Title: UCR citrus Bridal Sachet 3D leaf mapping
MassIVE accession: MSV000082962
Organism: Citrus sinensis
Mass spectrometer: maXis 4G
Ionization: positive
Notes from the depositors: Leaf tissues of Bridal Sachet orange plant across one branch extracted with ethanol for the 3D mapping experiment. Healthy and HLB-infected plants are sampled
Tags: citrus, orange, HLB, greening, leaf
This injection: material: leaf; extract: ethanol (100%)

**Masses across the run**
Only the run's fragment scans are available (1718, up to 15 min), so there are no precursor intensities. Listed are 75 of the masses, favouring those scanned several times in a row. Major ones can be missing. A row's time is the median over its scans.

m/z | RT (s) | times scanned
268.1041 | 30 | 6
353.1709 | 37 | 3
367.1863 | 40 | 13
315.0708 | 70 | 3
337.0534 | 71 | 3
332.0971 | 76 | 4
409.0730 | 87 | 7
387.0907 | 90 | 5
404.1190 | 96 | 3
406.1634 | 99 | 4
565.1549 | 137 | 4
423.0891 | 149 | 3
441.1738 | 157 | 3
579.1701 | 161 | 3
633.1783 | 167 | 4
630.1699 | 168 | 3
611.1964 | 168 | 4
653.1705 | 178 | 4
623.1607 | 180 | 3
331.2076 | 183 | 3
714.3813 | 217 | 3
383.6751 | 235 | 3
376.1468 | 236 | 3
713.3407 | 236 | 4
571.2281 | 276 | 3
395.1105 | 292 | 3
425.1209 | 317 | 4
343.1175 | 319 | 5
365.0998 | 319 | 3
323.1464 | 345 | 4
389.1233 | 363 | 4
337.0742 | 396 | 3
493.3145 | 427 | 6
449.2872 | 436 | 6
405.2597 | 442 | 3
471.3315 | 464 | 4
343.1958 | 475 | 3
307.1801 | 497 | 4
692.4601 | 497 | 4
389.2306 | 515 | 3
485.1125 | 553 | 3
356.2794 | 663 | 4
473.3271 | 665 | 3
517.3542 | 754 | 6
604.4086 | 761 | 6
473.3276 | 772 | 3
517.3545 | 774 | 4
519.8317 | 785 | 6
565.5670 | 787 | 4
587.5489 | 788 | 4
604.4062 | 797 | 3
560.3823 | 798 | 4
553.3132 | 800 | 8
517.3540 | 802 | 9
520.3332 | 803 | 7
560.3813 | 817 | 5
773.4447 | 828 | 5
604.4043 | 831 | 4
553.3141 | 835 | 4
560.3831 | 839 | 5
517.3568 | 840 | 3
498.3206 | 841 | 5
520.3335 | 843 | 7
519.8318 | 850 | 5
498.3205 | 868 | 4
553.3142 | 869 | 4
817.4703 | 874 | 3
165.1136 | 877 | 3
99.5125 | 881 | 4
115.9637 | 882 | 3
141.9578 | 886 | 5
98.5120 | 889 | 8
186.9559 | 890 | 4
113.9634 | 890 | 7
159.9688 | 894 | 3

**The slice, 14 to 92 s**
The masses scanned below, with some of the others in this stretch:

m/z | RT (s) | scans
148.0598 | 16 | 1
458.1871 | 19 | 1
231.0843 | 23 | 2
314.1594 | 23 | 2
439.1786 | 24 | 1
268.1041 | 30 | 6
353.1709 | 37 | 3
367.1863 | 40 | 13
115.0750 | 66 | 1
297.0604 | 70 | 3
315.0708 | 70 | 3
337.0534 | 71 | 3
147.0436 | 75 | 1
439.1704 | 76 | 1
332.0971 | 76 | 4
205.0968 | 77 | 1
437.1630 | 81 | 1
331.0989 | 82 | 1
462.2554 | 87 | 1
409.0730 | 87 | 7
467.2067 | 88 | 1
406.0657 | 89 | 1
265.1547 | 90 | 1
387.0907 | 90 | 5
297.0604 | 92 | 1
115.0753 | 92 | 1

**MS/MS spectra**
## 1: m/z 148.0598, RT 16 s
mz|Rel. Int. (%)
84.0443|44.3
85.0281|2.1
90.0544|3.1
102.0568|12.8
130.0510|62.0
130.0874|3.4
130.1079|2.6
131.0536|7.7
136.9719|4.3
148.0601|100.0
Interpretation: Mass differences fit CH2O2 + H2O to 84.0443. Composition C5H10NO4+; not identified further. A better scan would help confirm this.

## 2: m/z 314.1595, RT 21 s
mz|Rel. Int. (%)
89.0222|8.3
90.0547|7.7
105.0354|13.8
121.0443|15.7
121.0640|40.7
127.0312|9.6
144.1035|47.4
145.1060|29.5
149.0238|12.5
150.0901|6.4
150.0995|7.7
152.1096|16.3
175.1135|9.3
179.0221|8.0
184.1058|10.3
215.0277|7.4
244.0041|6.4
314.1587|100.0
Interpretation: Composition C15H24NO6+; not identified further. A better scan would help confirm this.

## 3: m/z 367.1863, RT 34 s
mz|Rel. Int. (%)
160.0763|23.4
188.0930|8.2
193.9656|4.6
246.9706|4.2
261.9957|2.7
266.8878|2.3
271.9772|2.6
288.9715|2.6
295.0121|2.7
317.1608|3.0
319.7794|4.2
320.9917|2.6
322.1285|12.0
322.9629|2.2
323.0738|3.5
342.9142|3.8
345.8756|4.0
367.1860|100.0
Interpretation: Mass differences fit C2H7N to 322.1285. C18H27N2O6+; most likely C18H26N2O6 as [M+H]+. No structure assigned. A better scan would help confirm this. (p = 0.93).
Structure candidates for C18H26N2O6 [M+H]+, most likely first:
  CN(C)CCc1c[nH]c2ccc(OC3OC(CO)C(O)C(O)C3O)cc12, p=0.48
  CN(C)CCc1c[nH]c2cc(OC3OC(CO)C(O)C(O)C3O)ccc12, p=0.17
  other, p=0.35

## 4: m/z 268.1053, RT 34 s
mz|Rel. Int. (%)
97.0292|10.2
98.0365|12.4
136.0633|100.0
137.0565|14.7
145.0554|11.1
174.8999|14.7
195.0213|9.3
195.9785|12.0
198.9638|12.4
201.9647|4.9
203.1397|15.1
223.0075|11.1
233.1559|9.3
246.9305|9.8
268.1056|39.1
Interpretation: Mass differences fit C5H8O4 to 136.0633. C10H14N5O4+; most likely C10H13N5O4 as [M+H]+. No structure assigned. A better scan would help confirm this. (p = 0.84)

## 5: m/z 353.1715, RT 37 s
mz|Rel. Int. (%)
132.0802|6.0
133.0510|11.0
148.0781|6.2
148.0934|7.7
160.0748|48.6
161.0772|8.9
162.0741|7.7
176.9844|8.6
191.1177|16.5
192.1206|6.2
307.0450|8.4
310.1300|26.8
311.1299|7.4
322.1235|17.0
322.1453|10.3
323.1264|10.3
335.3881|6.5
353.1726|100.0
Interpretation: Mass differences fit C6H10O5 to 191.1177. Tentatively CNCCc1c[nH]c2ccc(OC3OC(CO)C(O)C(O)C3O)cc12 or a related isomer (C17H24N2O6, [M+H]+). A better scan would help confirm this. (p = 0.58)

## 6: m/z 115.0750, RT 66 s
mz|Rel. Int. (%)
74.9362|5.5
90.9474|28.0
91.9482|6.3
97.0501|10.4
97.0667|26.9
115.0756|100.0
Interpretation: C6H11O2+; most likely C6H10O2 as [M+H]+. No structure assigned.

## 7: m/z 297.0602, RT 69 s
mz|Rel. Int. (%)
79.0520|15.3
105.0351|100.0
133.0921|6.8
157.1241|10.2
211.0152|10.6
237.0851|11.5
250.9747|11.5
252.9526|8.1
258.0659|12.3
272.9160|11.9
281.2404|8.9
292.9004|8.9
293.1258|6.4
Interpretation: Tentative composition C13H13O8+. A better scan would help confirm this. Some main peaks are unassigned, so the spectrum may be mixed.

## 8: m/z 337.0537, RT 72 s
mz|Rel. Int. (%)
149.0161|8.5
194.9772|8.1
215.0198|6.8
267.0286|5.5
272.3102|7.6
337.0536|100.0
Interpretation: Composition C13H14NaO9+; not identified further. This ion alone may not settle the call.

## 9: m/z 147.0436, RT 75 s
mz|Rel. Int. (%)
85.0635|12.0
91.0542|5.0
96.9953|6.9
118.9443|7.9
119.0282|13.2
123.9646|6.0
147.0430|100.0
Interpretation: Composition C9H7O2+; not identified further. A better scan would help confirm this.

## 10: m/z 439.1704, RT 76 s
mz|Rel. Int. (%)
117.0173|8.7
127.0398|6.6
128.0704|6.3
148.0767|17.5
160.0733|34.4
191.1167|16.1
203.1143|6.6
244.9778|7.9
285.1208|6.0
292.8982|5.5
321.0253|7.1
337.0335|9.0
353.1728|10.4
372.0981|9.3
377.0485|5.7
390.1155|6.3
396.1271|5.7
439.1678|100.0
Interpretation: C20H27N2O9+; most likely C20H26N2O9 as [M+H]+. No structure assigned. A better scan would help confirm this. (p = 0.93).
Structure candidates for C20H26N2O9 [M+H]+, most likely first:
  CNCCc1c[nH]c2ccc(OC3OC(COC(=O)CC(=O)O)C(O)C(O)C3O)cc12 (in silico), p=0.16
  other, p=0.84

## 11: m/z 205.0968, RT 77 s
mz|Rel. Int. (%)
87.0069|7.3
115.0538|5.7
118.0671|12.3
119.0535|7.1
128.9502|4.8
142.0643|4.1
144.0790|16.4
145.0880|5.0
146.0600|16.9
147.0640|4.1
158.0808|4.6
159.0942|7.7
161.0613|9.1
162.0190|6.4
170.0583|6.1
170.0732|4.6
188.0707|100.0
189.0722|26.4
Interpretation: Mass differences fit NH3 to 188.0707. [M+H]+ of C11H12N2O2, probably Tryptophan, NC(Cc1c[nH]c2ccccc12)C(=O)O. A better scan would help confirm this. (p = 0.72).
Structure candidates for C11H12N2O2 [M+H]+, most likely first:
  Tryptophan, NC(Cc1c[nH]c2ccccc12)C(=O)O, p=0.72
  other, p=0.28

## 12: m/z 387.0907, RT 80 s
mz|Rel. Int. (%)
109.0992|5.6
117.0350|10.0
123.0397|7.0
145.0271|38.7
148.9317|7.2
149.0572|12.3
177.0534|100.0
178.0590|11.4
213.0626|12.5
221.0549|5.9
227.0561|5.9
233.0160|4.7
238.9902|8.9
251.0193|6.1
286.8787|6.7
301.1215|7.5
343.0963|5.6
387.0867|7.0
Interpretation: C16H19O11+; most likely C16H18O11 as [M+H]+. No structure assigned. A better scan would help confirm this. (p = 0.92).
Structure candidates for C16H18O11 [M+H]+, most likely first:
  O-Feruloylgalactaric acid, COc1cc(C=CC(=O)OC(C(=O)O)C(O)C(O)C(O)C(=O)O)ccc1O, p=0.26
  other, p=0.74

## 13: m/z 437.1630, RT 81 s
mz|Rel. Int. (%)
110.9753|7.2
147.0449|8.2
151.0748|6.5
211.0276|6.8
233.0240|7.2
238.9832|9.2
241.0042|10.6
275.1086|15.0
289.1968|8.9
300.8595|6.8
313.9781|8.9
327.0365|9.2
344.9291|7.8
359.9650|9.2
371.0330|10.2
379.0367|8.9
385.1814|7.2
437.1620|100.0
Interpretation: Mass differences fit C6H10O5 to 275.1086. Composition C16H30NaO12+; not identified further. This ion alone may not settle the call.

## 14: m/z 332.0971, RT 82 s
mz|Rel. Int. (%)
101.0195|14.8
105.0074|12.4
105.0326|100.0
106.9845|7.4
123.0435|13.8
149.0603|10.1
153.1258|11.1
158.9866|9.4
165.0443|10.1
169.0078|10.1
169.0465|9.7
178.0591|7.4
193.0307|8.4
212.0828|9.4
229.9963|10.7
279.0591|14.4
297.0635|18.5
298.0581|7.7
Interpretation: C13H18NO9+; most likely C13H14O9 as [M+NH4]+. No structure assigned. A better scan would help confirm this. (p = 0.93).
Structure candidates for C13H14O9 [M+NH4]+, most likely first:
  2-benzoyloxy-3,4,5-trihydroxyhexanedioic acid, O=C(OC(C(=O)O)C(O)C(O)C(O)C(=O)O)c1ccccc1, p=0.45
  O=C(OC(C(O)C(=O)O)C(O)C(O)C(=O)O)c1ccccc1 (in silico), p=0.04
  other, p=0.51

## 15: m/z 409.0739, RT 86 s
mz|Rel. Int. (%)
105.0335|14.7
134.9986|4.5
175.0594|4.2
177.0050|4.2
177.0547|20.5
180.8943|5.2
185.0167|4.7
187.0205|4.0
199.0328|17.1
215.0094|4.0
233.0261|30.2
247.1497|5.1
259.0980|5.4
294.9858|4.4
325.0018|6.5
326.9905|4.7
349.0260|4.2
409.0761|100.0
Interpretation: Elutes with scan 12, and together they fit one molecule, C16H18O11, as [M+H]+ there and [M+Na]+ here. [M+Na]+ of C16H18O11, probably O-Feruloylgalactaric acid, COc1cc(C=CC(=O)OC(C(=O)O)C(O)C(O)C(O)C(=O)O)ccc1O. (p = 0.80). Likely class: Organooxygen compounds. A better scan would help confirm this.
Structure candidates for C16H18O11 [M+Na]+, most likely first:
  O-Feruloylgalactaric acid, COc1cc(C=CC(=O)OC(C(=O)O)C(O)C(O)C(O)C(=O)O)ccc1O, p=0.80
  other, p=0.20

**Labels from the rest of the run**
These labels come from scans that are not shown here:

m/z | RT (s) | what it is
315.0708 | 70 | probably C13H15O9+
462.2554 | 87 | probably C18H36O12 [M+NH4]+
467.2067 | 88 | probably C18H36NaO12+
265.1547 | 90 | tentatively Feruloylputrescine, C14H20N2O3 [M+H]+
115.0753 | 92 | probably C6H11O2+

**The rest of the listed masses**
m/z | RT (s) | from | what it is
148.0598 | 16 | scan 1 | probably C5H10NO4+
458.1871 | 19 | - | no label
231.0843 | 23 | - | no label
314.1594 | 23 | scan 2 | probably C15H24NO6+
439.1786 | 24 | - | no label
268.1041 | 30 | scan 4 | probably C10H13N5O4 [M+H]+
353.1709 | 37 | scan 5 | tentatively CNCCc1c[nH]c2ccc(OC3OC(CO)C(O)C(O)C3O)cc12 or an isomer, C17H24N2O6 [M+H]+
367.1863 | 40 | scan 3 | probably C18H26N2O6 [M+H]+
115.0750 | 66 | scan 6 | probably C6H10O2 [M+H]+
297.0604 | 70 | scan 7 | tentatively C13H13O8+ (the spectrum may be mixed)
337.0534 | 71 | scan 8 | probably C13H14NaO9+
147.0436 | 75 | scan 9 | probably C9H7O2+
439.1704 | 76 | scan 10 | probably C20H26N2O9 [M+H]+
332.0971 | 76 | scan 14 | probably C13H14O9 [M+NH4]+
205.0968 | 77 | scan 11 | likely Tryptophan, C11H12N2O2 [M+H]+
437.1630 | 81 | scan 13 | probably C16H30NaO12+
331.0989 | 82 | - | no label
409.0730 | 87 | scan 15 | likely O-Feruloylgalactaric acid, C16H18O11 [M+Na]+
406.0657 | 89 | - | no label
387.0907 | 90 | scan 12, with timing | probably [M+H]+ of the molecule that gives 409.0730 (likely O-Feruloylgalactaric acid)
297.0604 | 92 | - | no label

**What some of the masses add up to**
- At 87 s, 2 masses probably come from one molecule, likely O-Feruloylgalactaric acid (C16H18O11): 409.0730 [M+Na]+ and 387.0907 [M+H]+.